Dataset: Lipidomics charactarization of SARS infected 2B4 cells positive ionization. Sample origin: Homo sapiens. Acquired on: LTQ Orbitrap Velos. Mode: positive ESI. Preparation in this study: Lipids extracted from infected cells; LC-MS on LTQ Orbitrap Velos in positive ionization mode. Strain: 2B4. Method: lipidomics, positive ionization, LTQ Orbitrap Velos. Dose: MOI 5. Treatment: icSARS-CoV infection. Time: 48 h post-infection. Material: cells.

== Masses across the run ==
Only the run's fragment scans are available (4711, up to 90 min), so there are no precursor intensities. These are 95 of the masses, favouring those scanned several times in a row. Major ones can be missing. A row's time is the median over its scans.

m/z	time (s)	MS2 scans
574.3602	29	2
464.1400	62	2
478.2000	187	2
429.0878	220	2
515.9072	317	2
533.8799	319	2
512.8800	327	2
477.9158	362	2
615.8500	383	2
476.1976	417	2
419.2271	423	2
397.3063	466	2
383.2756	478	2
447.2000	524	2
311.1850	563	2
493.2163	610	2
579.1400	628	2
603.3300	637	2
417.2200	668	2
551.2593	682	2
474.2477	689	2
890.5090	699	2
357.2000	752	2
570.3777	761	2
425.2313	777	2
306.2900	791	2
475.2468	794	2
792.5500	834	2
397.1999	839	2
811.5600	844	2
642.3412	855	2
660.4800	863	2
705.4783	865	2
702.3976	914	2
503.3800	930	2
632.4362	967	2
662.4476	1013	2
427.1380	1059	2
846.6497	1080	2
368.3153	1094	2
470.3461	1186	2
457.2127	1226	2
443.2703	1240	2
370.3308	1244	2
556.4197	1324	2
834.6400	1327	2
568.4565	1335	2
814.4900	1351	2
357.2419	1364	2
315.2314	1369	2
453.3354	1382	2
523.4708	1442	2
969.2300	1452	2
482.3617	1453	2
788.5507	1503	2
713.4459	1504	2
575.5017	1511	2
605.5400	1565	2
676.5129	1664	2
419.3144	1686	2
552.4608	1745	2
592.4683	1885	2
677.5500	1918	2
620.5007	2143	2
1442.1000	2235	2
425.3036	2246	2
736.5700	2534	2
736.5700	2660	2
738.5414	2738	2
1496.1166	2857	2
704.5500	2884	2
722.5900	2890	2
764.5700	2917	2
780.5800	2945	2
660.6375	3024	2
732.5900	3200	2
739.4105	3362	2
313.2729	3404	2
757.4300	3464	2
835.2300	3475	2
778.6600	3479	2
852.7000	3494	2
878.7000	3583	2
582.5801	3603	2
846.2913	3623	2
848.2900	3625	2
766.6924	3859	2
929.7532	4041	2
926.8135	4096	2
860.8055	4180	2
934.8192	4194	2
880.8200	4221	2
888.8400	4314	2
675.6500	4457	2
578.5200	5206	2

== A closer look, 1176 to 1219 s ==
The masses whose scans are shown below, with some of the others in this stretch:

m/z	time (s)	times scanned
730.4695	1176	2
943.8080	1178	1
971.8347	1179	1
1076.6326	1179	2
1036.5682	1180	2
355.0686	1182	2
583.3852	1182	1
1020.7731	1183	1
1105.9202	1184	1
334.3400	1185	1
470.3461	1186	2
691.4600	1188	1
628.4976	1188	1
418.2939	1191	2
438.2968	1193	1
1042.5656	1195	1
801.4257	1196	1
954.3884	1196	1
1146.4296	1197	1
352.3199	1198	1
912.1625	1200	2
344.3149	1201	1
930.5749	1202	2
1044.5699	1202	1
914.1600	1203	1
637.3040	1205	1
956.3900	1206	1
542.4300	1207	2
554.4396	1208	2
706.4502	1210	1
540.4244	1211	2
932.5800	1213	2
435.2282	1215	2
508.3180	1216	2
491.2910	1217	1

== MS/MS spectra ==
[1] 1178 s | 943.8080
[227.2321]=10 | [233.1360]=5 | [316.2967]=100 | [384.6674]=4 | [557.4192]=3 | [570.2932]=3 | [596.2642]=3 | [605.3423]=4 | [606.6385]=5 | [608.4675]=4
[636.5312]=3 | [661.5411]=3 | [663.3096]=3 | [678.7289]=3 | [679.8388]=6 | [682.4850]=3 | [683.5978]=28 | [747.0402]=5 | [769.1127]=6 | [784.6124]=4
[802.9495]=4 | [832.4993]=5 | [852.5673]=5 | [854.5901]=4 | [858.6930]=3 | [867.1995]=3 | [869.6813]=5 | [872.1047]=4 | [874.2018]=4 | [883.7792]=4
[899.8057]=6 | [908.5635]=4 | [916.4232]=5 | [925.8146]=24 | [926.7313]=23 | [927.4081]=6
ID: Ion formula probably C63H107O5+.
Peaks: 683.5978 = C45H79O4+

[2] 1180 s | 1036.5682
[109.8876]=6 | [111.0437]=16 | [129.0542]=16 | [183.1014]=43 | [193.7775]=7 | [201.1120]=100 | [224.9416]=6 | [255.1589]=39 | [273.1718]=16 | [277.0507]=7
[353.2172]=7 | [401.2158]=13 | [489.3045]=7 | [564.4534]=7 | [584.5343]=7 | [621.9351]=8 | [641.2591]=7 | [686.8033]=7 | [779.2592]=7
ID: Ion formula probably C50H86NO21+. (p = 0.54).
Peaks: 489.3045 = C25H45O9+ | 401.2158 = C20H33O8+ | 353.2172 = C16H33O8+ | 273.1718 = C17H23NO2+• | 255.1589 = C14H23O4+ | 201.1120 = C10H17O4+ | 183.1014 = C10H15O3+ | 129.0542 = C6H9O3+ | 111.0437 = C6H7O2+
Structure candidates for C50H82O21 [M+NH4]+, most likely first: CC1CCC2(OC1)OC1CC3C4CCC5CC(OC6OC(COC7OC(C)C(O)C(O)C7O)C(OC7OCC(O)C(O)C7O)C(O)C6OC6OC(CO)C(O)C(O)C6O)CCC5(C)C4CCC3(C)C1C2C, p=0.13 | not listed, p=0.87

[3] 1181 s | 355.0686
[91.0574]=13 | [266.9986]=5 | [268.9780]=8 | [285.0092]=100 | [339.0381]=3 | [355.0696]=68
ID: Likely siloxane background ion. (p = 0.95)

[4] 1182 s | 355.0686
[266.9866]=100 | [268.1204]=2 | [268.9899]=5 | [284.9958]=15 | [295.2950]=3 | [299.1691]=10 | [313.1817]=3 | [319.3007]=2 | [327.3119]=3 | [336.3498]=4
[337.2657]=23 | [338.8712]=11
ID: Likely siloxane background ion. A better scan would help confirm this. (p = 0.93)

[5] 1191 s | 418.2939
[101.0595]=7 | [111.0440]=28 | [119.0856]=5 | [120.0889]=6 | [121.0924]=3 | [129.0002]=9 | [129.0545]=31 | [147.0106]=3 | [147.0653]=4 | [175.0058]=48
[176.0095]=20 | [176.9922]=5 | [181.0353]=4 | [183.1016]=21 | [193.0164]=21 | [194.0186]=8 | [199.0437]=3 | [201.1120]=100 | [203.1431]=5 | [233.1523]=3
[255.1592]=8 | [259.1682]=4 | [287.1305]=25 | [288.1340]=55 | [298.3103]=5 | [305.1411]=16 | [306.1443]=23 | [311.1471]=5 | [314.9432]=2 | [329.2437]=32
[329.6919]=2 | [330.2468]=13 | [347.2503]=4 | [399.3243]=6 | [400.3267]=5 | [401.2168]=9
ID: Ion formula probably C25H40NO4+. A better scan would help confirm this. (p = 0.84).
Peaks: 288.1340 = C17H20O4+• | 255.1592 = C14H23O4+ (C11H17N lost) | 203.1431 = C14H19O+ | 201.1120 = C10H17O4+ | 183.1016 = C10H15O3+ | 129.0545 = C6H9O3+ | 119.0856 = C9H11+ | 111.0440 = C6H7O2+ | 101.0595 = C5H9O2+

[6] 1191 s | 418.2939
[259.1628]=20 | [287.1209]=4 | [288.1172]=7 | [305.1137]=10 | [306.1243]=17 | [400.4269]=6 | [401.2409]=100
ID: Ion formula probably C25H40NO4+. A better scan would help confirm this. Some main peaks are unassigned, so the spectrum may be mixed.

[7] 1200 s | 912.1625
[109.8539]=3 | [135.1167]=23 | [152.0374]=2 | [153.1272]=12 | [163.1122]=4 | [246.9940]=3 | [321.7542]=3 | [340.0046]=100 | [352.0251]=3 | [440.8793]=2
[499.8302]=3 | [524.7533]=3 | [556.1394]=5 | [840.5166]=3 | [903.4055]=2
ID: [M+H]+ of C27H44N7O20P3S; a weak lead is 3-Hydroxy-3-methylglutaryl-CoA, CC(O)(CC(=O)O)CC(=O)SCCNC(=O)CCNC(=O)C(O)C(C)(C)COP(=O)(O)OP(=O)(O)OCC1OC(n2cnc3c(N)ncnc32)C(O)C1OP(=O)(O)O or something close to it. (p = 0.54).
Peaks: 163.1122 = C11H15O+ | 153.1272 = C10H17O+ | 135.1167 = C10H15+
Structure candidates for C27H44N7O20P3S [M+H]+, most likely first: 3-Hydroxy-3-methylglutaryl-CoA, CC(O)(CC(=O)O)CC(=O)SCCNC(=O)CCNC(=O)C(O)C(C)(C)COP(=O)(O)OP(=O)(O)OCC1OC(n2cnc3c(N)ncnc32)C(O)C1OP(=O)(O)O, p=0.38 | not listed, p=0.62

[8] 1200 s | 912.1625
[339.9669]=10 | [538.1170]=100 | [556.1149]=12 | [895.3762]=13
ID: Tentatively 3-Hydroxy-3-methylglutaryl-CoA, CC(O)(CC(=O)O)CC(=O)SCCNC(=O)CCNC(=O)C(O)C(C)(C)COP(=O)(O)OP(=O)(O)OCC1OC(n2cnc3c(N)ncnc32)C(O)C1OP(=O)(O)O (C27H44N7O20P3S, [M+H]+). A better scan would help confirm this. (p = 0.57).
Structure candidates for C27H44N7O20P3S [M+H]+, most likely first: 3-Hydroxy-3-methylglutaryl-CoA, CC(O)(CC(=O)O)CC(=O)SCCNC(=O)CCNC(=O)C(O)C(C)(C)COP(=O)(O)OP(=O)(O)OCC1OC(n2cnc3c(N)ncnc32)C(O)C1OP(=O)(O)O, p=0.57 | 3-Hydroxyadipyl-CoA, CC(C)(COP(=O)(O)OP(=O)(O)OCC1OC(n2cnc3c(N)ncnc32)C(O)C1OP(=O)(O)O)C(O)C(=O)NCCC(=O)NCCSC(=O)CC(O)CCC(=O)O, p=0.05 | not listed, p=0.38

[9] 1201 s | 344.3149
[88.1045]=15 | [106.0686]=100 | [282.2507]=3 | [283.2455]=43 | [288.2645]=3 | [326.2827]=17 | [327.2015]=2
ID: Composition C20H42NO3+; not identified further. A better scan would help confirm this. Some main peaks are unassigned, so the spectrum may be mixed.

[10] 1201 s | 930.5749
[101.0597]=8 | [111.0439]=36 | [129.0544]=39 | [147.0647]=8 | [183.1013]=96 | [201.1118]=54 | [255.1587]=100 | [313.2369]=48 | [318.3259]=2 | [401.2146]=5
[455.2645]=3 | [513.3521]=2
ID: Fragments with one fitting formula: 129.0544 C6H9O3+, 111.0439 C6H7O2+, 101.0597 C5H9O2+.

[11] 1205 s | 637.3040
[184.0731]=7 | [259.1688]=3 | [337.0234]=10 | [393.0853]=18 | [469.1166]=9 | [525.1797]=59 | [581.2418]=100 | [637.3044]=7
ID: Tentatively CC(C)(C)c1ccc(OP2(=O)OCC3(CO2)COP(=O)(Oc2ccc(C(C)(C)C)cc2C(C)(C)C)OC3)c(C(C)(C)C)c1 (C33H50O8P2, [M+H]+). A better scan would help confirm this. (p = 0.60).
Peaks: 637.3044 = C33H51O8P2+ (precursor) | 581.2418 = C29H43O8P2+ (C4H8 lost) | 525.1797 = C25H35O8P2+ (C8H16 lost) | 469.1166 = C21H27O8P2+ (C12H24 lost) | 393.0853 = C15H23O8P2+ | 337.0234 = C11H15O8P2+
Structure candidates for C33H50O8P2 [M+H]+, most likely first: CC(C)(C)c1ccc(OP2(=O)OCC3(CO2)COP(=O)(Oc2ccc(C(C)(C)C)cc2C(C)(C)C)OC3)c(C(C)(C)C)c1, p=0.60 | not listed, p=0.40

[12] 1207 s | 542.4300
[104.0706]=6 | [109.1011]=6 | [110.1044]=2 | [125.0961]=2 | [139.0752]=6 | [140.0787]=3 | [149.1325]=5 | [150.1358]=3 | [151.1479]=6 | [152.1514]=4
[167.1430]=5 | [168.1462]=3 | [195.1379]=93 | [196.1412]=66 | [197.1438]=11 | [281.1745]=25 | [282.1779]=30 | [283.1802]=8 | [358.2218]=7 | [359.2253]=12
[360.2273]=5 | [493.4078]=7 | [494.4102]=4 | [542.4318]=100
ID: Fragments with one fitting formula: 167.1430 C11H19O+, 151.1479 C11H19+, 149.1325 C11H17+, 109.1011 C8H13+, 104.0706 C4H10NO2+.

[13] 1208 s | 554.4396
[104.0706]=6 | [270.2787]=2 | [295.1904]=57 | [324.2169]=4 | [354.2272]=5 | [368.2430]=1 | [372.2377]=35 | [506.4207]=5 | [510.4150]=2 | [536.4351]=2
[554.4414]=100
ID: Ion formula probably C32H60NO6+. A better scan would help confirm this. (p = 0.72).
Peaks: 554.4414 = C32H60NO6+ (precursor) | 506.4207 = C31H56NO4+ (CH4O2 lost) | 372.2377 = C19H34NO6+ (C13H26 lost) | 354.2272 = C19H32NO5+ | 324.2169 = C18H30NO4+ | 295.1904 = C17H27O4+ | 104.0706 = C4H10NO2+

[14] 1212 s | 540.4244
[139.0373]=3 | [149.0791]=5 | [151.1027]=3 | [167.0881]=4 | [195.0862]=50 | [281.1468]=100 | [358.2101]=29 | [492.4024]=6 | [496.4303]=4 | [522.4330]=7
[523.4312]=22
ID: Ion formula probably C31H58NO6+. A better scan would help confirm this. Some main peaks are unassigned, so the spectrum may be mixed.

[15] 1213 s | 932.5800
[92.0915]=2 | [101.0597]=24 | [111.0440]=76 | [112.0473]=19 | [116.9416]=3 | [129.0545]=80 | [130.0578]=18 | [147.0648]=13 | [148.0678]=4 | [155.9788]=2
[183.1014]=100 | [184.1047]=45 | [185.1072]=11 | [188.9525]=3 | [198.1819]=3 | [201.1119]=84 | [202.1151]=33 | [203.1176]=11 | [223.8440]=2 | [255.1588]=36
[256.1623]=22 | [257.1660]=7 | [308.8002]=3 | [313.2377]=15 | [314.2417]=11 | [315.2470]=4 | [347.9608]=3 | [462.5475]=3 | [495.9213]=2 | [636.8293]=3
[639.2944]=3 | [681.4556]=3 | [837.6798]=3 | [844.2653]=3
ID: Fragments with one fitting formula: 129.0545 C6H9O3+, 111.0440 C6H7O2+, 101.0597 C5H9O2+.

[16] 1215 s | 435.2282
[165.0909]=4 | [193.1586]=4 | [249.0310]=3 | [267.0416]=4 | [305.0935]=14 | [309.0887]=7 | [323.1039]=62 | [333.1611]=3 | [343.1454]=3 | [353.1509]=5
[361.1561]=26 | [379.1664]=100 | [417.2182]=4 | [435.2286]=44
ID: Neutral losses: C4H8 to 379.1664. Ranked ion formulas (unconfirmed): C24H36O5P+ 0.48.

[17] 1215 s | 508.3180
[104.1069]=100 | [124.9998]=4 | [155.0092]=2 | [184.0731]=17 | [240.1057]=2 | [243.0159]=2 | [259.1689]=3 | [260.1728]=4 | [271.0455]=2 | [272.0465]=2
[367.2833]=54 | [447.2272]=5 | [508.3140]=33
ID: Ion formula probably C28H47NO5P+. Another ion of the same compound would help confirm this. (p = 0.78).
Peaks: 508.3140 = C28H47NO5P+ (precursor) | 184.0731 = C5H15NO4P+

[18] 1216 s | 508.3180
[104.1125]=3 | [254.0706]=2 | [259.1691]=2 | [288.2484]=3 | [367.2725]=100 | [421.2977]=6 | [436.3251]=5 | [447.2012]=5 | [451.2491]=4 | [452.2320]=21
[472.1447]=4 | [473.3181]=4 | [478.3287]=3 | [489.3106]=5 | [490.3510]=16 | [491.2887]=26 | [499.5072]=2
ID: Ion formula probably C28H47NO5P+. Another ion of the same compound would help confirm this.

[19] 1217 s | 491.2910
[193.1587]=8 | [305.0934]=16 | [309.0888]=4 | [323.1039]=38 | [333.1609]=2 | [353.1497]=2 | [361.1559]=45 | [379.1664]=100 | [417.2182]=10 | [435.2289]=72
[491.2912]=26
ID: C28H44O5P+; most likely C28H43O5P as [M+H]+. No structure assigned. (p = 0.85).
Peaks: 491.2912 = C28H44O5P+ (precursor) | 435.2289 = C24H36O5P+ (C4H8 lost) | 417.2182 = C24H34O4P+ (C4H10O lost) | 379.1664 = C20H28O5P+ (C8H16 lost) | 361.1559 = C20H26O4P+ (C8H18O lost) | 323.1039 = C16H20O5P+ (C12H24 lost) | 305.0934 = C16H18O4P+ (C12H26O lost) | 193.1587 = C13H21O+

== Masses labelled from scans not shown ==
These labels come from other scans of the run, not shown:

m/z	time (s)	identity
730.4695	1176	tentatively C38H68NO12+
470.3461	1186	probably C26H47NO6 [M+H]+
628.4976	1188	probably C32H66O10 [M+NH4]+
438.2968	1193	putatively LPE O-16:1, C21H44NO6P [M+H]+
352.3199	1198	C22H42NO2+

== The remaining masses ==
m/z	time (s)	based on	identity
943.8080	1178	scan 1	tentatively C63H107O5+
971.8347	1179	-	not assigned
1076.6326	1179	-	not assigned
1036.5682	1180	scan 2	tentatively C50H86NO21+
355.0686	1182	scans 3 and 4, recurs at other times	probably a siloxane background ion (perhaps background, or a peak's tail)
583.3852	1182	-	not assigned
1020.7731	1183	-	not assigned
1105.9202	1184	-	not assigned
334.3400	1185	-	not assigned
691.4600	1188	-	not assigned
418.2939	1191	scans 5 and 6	tentatively C25H40NO4+
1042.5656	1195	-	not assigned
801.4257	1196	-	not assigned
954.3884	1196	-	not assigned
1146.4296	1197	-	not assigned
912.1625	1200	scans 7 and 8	tentatively 3-Hydroxy-3-methylglutaryl-CoA or an isomer, C27H44N7O20P3S [M+H]+
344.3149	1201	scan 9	probably C20H42NO3+ (the spectrum may be mixed)
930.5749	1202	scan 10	not assigned
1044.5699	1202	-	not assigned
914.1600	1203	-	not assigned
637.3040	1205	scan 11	tentatively CC(C)(C)c1ccc(OP2(=O)OCC3(CO2)COP(=O)(Oc2ccc(C(C)(C)C)cc2C(C)(C)C)OC3)c(C(C)(C)C)c1, C33H50O8P2 [M+H]+, usually a lab contaminant
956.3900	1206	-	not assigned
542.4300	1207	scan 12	not assigned
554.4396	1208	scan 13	tentatively C32H60NO6+
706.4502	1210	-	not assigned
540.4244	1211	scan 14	tentatively C31H58NO6+ (the spectrum may be mixed)
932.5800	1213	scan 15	not assigned
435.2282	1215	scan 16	not assigned
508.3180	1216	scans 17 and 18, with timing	probably [M+NH4]+ of the molecule that gives 491.2910 (C28H43O5P)
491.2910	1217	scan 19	probably C28H43O5P [M+H]+

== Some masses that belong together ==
- At 1217 s, 2 masses probably come from one molecule, C28H43O5P: 491.2910 [M+H]+ and 508.3180 [M+NH4]+.